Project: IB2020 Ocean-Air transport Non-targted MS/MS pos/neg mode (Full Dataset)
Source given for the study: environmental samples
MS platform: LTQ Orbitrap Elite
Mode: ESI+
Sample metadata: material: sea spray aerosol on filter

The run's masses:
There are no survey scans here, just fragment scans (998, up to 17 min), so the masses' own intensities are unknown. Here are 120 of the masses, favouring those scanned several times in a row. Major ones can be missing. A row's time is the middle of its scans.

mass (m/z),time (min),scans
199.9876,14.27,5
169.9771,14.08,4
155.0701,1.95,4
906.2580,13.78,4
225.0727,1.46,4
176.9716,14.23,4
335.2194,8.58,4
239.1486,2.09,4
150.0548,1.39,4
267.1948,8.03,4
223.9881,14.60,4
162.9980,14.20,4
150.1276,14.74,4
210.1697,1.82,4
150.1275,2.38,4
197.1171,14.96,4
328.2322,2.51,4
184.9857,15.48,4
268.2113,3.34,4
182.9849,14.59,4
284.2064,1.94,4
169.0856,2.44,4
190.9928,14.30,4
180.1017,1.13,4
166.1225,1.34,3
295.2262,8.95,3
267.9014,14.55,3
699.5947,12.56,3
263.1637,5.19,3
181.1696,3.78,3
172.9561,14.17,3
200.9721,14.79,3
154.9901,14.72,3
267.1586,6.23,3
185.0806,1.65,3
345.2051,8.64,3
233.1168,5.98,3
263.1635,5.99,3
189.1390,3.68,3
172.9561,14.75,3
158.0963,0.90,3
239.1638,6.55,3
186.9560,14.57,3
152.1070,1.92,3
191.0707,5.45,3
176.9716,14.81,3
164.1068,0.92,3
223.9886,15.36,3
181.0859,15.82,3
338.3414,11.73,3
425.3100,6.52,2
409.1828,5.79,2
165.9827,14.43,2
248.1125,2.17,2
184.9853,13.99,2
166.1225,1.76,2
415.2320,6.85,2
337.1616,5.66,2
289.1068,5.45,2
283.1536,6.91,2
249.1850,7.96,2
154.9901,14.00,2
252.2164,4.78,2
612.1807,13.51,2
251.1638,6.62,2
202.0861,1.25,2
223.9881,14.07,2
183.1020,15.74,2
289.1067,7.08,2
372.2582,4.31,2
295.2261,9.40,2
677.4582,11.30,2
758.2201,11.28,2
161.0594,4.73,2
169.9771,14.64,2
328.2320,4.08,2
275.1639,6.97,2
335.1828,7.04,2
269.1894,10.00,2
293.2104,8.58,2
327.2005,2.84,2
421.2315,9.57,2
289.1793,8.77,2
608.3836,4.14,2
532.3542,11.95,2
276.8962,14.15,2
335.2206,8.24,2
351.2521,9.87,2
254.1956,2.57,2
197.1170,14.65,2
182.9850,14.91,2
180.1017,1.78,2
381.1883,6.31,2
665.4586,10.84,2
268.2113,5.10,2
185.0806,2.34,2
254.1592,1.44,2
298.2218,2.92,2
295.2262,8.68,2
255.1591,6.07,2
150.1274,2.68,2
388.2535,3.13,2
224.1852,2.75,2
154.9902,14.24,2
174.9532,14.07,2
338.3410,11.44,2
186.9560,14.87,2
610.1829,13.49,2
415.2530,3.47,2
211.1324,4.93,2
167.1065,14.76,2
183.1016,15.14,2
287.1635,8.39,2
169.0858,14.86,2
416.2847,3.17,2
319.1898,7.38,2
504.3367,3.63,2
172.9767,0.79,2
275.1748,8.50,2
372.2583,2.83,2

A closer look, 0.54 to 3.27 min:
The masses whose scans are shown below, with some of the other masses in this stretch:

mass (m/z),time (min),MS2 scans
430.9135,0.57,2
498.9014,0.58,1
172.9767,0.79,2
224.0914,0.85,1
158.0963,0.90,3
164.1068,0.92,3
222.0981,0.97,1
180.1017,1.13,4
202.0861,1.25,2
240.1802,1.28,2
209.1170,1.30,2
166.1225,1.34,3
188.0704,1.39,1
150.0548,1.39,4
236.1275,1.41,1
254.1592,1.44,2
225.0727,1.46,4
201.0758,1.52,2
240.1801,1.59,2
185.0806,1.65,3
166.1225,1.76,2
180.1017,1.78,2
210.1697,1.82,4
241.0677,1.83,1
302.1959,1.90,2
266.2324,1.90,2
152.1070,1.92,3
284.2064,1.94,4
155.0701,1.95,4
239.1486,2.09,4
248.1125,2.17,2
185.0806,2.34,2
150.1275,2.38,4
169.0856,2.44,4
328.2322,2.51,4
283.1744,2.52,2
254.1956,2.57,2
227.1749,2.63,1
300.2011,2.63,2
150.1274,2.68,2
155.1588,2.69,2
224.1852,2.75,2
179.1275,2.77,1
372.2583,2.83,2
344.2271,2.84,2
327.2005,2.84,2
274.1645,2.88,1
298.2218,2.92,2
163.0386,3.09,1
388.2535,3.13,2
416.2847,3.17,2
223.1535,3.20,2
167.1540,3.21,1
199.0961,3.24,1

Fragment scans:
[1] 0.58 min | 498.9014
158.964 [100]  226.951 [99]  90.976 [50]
Likely salt cluster ion.

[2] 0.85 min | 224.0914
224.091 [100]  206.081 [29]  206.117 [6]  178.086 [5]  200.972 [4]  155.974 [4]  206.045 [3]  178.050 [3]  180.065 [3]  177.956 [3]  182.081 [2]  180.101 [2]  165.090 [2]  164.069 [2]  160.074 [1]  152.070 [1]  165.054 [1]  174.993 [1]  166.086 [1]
Likely formula C11H13NO4 ([M+H]+, ion C11H14NO4+).
Peak formulas, by exact mass:
- 152.070 C8H10NO2+ (C3H4O2 lost)
- 165.054 C9H9O3+ (C2H5NO lost)
- 165.090 C10H13O2+ (CHNO2 lost)
- 178.050 C9H8NO3+ (C2H6O lost)
- 178.086 C10H12NO2+ (CH2O2 lost)
- 180.065 C9H10NO3+ (C2H4O lost)
- 180.101 C10H14NO2+ (CO2 lost)
- 182.081 C9H12NO3+ (C2H2O lost)
- 206.081 C11H12NO3+ (H2O lost)
- 224.091 C11H14NO4+ precursor

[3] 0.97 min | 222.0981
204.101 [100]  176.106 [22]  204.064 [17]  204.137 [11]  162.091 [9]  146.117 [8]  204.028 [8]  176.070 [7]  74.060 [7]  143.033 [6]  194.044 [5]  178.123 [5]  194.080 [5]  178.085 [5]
Small ions: 162.091 C10H12NO+, 146.117 C7H16NO2+, 74.060 C3H8NO+. No formula scored well. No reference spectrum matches.

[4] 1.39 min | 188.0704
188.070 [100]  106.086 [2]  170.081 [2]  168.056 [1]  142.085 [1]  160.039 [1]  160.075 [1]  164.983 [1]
Neutral losses: CO to 160.075, C2H4 to 160.039. Small ions: 160.075 C10H10NO+. No formula scored well. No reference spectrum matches.

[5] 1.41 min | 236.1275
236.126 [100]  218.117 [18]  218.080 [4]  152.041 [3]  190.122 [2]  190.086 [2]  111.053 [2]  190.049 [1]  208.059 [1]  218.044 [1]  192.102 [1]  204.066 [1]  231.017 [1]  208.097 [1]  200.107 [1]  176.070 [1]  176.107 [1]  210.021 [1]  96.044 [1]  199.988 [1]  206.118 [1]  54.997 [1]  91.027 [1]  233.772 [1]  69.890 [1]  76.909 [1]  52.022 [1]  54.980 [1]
The ion is C13H18NO3+.
Peak formulas, by exact mass:
- 176.070 C10H10NO2+ (C3H8O lost)
- 176.107 C11H14NO+ (C2H4O2 lost)
- 190.086 C11H12NO2+ (C2H6O lost)
- 190.122 C12H16NO+ (CH2O2 lost)
- 192.102 C11H14NO2+ (C2H4O lost)
- 200.107 C13H14NO+ (2 H2O lost)
- 208.097 C11H14NO3+ (C2H4 lost)
- 218.117 C13H16NO2+ (H2O lost)
- 236.126 C13H18NO3+ precursor

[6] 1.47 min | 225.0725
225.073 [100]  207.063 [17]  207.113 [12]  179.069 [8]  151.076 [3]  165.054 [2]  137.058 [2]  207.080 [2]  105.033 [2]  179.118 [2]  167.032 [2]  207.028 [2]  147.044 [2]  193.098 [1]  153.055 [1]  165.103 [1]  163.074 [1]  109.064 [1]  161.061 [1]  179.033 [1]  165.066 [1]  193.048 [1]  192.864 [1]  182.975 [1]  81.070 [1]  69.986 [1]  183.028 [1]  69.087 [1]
Likely formula C9H14O5 ([M+Na]+, ion C9H14NaO5+).
Peak formulas, by exact mass:
- 81.070 C6H9+
- 105.033 C7H5O+
- 109.064 C7H9O+
- 137.058 C8H9O2+
- 147.044 C9H7O2+
- 151.076 C9H11O2+
- 153.055 C8H9O3+
- 165.054 C9H9O3+
- 167.032 C6H8NaO4+ (C3H6O lost)
- 207.063 C9H12NaO4+ (H2O lost)
- 225.073 C9H14NaO5+ precursor

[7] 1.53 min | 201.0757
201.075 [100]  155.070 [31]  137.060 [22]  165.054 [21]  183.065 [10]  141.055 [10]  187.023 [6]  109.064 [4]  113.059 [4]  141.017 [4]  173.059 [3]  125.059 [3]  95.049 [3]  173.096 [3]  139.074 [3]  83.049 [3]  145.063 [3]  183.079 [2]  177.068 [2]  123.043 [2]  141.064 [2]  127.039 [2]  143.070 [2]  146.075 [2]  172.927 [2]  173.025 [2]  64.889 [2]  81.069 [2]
The ion is C9H13O5+.
Peak formulas, by exact mass:
- 81.069 C6H9+
- 83.049 C5H7O+
- 95.049 C6H7O+
- 109.064 C7H9O+ (C2H4O4 lost)
- 113.059 C6H9O2+ (C3H4O3 lost)
- 123.043 C7H7O2+ (C2H6O3 lost)
- 125.059 C7H9O2+ (C2H4O3 lost)
- 127.039 C6H7O3+ (C3H6O2 lost)
- 137.060 C8H9O2+ (CH2O2 + H2O lost)
- 139.074 C8H11O2+ (CH2O3 lost)
- 141.017 C6H5O4+ (C3H8O lost)
- 141.055 C7H9O3+ (C2H4O2 lost)
- 143.070 C7H11O3+ (C2H2O2 lost)
- 155.070 C8H11O3+ (CH2O2 lost)
- 165.054 C9H9O3+ (2 H2O lost)
- 183.065 C9H11O4+ (H2O lost)
- 201.075 C9H13O5+ precursor

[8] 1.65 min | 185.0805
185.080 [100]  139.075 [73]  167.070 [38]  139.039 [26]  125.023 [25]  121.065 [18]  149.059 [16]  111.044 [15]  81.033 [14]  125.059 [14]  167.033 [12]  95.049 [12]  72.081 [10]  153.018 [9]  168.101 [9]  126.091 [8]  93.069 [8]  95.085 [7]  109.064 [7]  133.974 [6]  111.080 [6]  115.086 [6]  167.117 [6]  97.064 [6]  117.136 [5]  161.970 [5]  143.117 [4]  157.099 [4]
Likely formula C9H12O4 ([M+H]+, ion C9H13O4+).
Peak formulas, by exact mass:
- 81.033 C5H5O+
- 93.069 C7H9+ (C2H4O4 lost)
- 95.049 C6H7O+ (C3H6O3 lost)
- 95.085 C7H11+ (C2H2O4 lost)
- 97.064 C6H9O+ (C3H4O3 lost)
- 109.064 C7H9O+ (C2H4O3 lost)
- 111.044 C6H7O2+ (C3H6O2 lost)
- 111.080 C7H11O+ (C2H2O3 lost)
- 121.065 C8H9O+ (CH2O2 + H2O lost)
- 125.023 C6H5O3+ (C3H8O lost)
- 125.059 C7H9O2+ (C2H4O2 lost)
- 139.039 C7H7O3+ (C2H6O lost)
- 139.075 C8H11O2+ (CH2O2 lost)
- 149.059 C9H9O2+ (2 H2O lost)
- 167.070 C9H11O3+ (H2O lost)
- 185.080 C9H13O4+ precursor

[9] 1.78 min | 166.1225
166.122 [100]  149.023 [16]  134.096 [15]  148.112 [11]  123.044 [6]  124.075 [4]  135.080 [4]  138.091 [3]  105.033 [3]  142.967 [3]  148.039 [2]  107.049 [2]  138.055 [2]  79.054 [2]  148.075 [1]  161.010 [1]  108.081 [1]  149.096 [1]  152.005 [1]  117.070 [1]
The ion is C10H16NO+.
Peak formulas, by exact mass:
- 79.054 C6H7+ (C4H9NO lost)
- 107.049 C7H7O+ (C3H9N lost)
- 108.081 C7H10N+ (C3H6O lost)
- 124.075 C7H10NO+ (C3H6 lost)
- 134.096 C9H12N+ (CH4O lost)
- 135.080 C9H11O+ (CH5N lost)
- 138.091 C8H12NO+ (C2H4 lost)
- 148.112 C10H14N+ (H2O lost)
- 149.096 C10H13O+ (NH3 lost)
- 166.122 C10H16NO+ precursor

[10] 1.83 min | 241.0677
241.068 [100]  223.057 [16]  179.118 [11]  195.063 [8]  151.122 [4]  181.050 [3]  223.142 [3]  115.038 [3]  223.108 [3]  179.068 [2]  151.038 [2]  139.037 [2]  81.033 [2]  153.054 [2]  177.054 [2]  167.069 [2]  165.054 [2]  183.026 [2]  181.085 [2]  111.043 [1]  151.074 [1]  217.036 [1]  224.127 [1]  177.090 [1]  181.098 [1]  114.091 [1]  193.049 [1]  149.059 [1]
Likely formula C9H14O6 ([M+Na]+, ion C9H14NaO6+).
Peak formulas, by exact mass:
- 81.033 C5H5O+
- 111.043 C6H7O2+
- 115.038 C5H7O3+
- 139.037 C5H8NaO3+
- 149.059 C9H9O2+
- 151.038 C8H7O3+
- 153.054 C8H9O3+
- 165.054 C9H9O3+
- 179.068 C8H12NaO3+ (CH2O3 lost)
- 181.050 C9H9O4+
- 183.026 C6H8NaO5+ (C3H6O lost)
- 223.057 C9H12NaO5+ (H2O lost)
- 241.068 C9H14NaO6+ precursor

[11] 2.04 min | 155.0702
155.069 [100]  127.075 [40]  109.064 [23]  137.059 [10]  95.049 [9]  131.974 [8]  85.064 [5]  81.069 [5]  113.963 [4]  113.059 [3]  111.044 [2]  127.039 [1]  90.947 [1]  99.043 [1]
The ion is C8H11O3+.
Peak formulas, by exact mass:
- 81.069 C6H9+ (C2H2O3 lost)
- 85.064 C5H9O+ (C3H2O2 lost)
- 95.049 C6H7O+ (C2H4O2 lost)
- 109.064 C7H9O+ (CH2O2 lost)
- 113.059 C6H9O2+ (C2H2O lost)
- 127.075 C7H11O2+ (CO lost)
- 137.059 C8H9O2+ (H2O lost)
- 155.069 C8H11O3+ precursor

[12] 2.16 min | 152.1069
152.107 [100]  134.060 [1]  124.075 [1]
The ion is C9H14NO+.

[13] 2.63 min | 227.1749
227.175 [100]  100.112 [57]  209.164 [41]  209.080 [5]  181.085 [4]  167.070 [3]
[M+H]+ of C12H22N2O2; best candidate, uncertain: 1,8-diazacyclotetradecane-2,7-dione, O=C1CCCCC(=O)NCCCCCCN1.
Peak formulas, by exact mass:
- 100.112 C6H14N+
- 209.164 C12H21N2O+ (H2O lost)
- 227.175 C12H23N2O2+ precursor
Chance of each structure for C12H22N2O2 [M+H]+:
- 0.62 1,8-diazacyclotetradecane-2,7-dione, O=C1CCCCC(=O)NCCCCCCN1
- 0.38 something else

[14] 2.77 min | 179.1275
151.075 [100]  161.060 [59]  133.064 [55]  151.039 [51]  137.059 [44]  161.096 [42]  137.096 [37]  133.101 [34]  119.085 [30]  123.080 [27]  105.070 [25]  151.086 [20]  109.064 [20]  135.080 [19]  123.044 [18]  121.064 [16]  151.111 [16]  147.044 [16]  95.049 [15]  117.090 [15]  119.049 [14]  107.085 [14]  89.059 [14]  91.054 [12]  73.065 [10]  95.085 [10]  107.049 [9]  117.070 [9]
The ion is C8H19O4+.

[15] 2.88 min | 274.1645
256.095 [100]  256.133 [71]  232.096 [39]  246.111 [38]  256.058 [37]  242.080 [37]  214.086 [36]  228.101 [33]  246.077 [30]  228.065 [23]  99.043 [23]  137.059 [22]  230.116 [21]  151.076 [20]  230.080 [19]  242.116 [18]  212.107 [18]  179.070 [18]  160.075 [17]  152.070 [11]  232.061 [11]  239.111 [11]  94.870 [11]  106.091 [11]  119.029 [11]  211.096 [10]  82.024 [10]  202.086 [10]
Small ions: 99.043 C5H7O2+. No formula scored well. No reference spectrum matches.

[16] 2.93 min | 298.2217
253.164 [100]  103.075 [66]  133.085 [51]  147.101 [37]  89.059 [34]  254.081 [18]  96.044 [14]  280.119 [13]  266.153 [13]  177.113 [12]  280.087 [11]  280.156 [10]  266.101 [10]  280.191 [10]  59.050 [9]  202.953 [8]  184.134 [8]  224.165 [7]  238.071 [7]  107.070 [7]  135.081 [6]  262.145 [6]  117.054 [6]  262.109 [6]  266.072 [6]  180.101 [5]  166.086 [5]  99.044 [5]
Likely formula C13H28O6 ([M+NH4]+, ion C13H32NO6+). Class: Organooxygen compounds.
Peak formulas, by exact mass:
- 59.050 C3H7O+
- 89.059 C4H9O2+
- 99.044 C5H7O2+
- 103.075 C5H11O2+
- 107.070 C4H11O3+
- 117.054 C5H9O3+
- 133.085 C6H13O3+
- 135.081 C9H11O+
- 147.101 C7H15O3+
- 184.134 C10H18NO2+
- 253.164 C11H25O6+ (C2H7N lost)

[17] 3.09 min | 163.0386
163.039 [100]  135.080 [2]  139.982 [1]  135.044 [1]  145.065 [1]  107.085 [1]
Ion formula probably C9H7O3+. This spectrum alone may not be enough to confirm it.

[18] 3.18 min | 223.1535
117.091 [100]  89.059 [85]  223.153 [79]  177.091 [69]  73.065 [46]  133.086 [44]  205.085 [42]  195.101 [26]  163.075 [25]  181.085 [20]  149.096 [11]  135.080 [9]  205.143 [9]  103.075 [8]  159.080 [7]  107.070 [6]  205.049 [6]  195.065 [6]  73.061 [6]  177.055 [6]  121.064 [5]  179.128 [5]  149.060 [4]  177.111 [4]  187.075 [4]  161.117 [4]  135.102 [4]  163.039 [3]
Likely 3,6,9,12-Tetraoxatetradecan-1-ol, CCOCCOCCOCCOCCO (C10H22O5, [M+H]+). Class: Organooxygen compounds.
Peak formulas, by exact mass:
- 73.065 C4H9O+ from *CCOCC
- 89.059 C4H9O2+
- 103.075 C5H11O2+ from *COCCOCC
- 107.070 C4H11O3+ from *OCCOCCO
- 117.091 C6H13O2+ from *CCOCCOCC
- 121.064 C8H9O+
- 133.086 C6H13O3+ (C4H10O2 lost)
- 135.080 C9H11O+
- 177.111 C8H17O4+ (C2H6O lost)
- 179.128 C8H19O4+ (C2H4O lost)
- 205.143 C10H21O4+ (H2O lost)
- 223.153 C10H23O5+ precursor
Chance of each structure for C10H22O5 [M+H]+:
- 0.72 3,6,9,12-Tetraoxatetradecan-1-ol, CCOCCOCCOCCOCCO
- 0.28 something else

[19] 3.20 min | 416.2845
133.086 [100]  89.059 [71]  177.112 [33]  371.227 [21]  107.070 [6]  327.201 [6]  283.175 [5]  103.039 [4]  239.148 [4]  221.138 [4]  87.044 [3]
Likely formula C18H38O9 ([M+NH4]+, ion C18H42NO9+). Class: Organooxygen compounds.
Peak formulas, by exact mass:
- 89.059 C4H9O2+
- 103.039 C4H7O3+
- 107.070 C4H11O3+
- 133.086 C6H13O3+
- 177.112 C8H17O4+
- 283.175 C12H27O7+
- 327.201 C14H31O8+ (C4H11NO lost)
- 371.227 C16H35O9+ (C2H7N lost)
Chance of each structure for C18H38O9 [M+NH4]+:
- 0.41 3,6,9,12,15,18,21,24-octaoxahexacosan-1-ol, CCOCCOCCOCCOCCOCCOCCOCCOCCO
- 0.59 something else

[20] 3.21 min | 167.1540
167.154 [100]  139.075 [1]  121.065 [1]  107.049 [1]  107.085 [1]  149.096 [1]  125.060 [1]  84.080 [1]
The ion is C10H19N2+. A better scan would help confirm this.

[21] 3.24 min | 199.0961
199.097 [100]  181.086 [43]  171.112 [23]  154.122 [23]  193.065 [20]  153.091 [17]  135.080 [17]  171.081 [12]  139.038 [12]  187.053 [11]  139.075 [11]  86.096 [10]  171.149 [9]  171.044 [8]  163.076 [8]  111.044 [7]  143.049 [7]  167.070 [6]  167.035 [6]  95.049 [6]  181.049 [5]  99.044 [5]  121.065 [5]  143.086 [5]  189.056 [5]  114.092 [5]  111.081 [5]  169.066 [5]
Neutral losses: H2O to 181.086, CH2O2 to 153.091, C2H4O2 to 139.075, CH2O2 + H2O to 135.080. Small ions: 153.091 C9H13O2+, 139.075 C8H11O2+, 139.038 C7H7O3+, 135.080 C9H11O+, 121.065 C8H9O+, 99.044 C5H7O2+. No formula scored well. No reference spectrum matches.

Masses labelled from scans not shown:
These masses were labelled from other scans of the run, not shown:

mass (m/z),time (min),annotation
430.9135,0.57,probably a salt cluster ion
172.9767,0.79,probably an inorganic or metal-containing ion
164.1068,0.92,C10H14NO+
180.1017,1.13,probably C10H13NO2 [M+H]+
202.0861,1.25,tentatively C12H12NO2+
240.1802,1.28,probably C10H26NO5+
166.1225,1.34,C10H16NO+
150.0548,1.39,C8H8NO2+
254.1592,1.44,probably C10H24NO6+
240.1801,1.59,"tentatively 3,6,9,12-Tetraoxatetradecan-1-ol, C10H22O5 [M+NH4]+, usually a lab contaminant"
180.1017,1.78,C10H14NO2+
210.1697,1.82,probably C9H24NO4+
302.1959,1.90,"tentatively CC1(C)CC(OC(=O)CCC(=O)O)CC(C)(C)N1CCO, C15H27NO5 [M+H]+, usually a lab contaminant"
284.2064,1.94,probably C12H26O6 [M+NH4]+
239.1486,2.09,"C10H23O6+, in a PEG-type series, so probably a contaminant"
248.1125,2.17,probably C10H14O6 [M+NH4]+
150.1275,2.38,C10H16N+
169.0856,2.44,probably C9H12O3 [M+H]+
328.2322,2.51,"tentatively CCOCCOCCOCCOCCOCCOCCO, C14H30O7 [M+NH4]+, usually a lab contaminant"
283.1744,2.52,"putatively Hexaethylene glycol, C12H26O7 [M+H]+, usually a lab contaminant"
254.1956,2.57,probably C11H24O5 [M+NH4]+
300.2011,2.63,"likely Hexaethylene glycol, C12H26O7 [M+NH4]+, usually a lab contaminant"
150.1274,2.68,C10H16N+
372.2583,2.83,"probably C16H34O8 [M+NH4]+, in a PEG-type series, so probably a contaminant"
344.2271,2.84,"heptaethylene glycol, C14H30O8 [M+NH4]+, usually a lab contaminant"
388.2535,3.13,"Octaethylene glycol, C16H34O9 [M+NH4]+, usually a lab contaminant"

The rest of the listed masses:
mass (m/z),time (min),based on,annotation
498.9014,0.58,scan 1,probably a salt cluster ion
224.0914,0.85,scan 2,probably C11H13NO4 [M+H]+
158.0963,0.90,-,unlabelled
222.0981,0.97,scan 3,unlabelled
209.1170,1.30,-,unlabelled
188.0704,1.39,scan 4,unlabelled
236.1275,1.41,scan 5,C13H18NO3+
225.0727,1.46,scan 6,probably C9H14O5 [M+Na]+
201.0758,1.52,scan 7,C9H13O5+
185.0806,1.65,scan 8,probably C9H12O4 [M+H]+
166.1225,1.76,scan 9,C10H16NO+
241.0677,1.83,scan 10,probably C9H14O6 [M+Na]+
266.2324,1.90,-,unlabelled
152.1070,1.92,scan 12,probably C9H14NO+
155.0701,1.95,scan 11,C8H11O3+
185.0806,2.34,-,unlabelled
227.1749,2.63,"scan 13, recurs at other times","tentatively 1,8-diazacyclotetradecane-2,7-dione, C12H22N2O2 [M+H]+, usually a lab contaminant (perhaps background, or a peak's tail)"
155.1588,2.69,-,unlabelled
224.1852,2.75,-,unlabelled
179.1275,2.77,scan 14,probably C8H19O4+
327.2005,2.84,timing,"probably [M+H]+ of the molecule that gives 344.2271 (heptaethylene glycol), usually a lab contaminant"
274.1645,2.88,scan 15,unlabelled
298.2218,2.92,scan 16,probably C13H28O6 [M+NH4]+
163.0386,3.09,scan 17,tentatively C9H7O3+
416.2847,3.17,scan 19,"probably C18H38O9 [M+NH4]+, in a PEG-type series, so probably a contaminant"
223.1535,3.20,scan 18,"likely 3,6,9,12-Tetraoxatetradecan-1-ol, C10H22O5 [M+H]+, usually a lab contaminant"
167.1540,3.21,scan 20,probably C10H19N2+
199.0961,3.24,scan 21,unlabelled

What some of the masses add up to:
- At 2.84 min, 2 masses probably come from one molecule, heptaethylene glycol (C14H30O8), usually a lab contaminant: 344.2271 [M+NH4]+ and 327.2005 [M+H]+.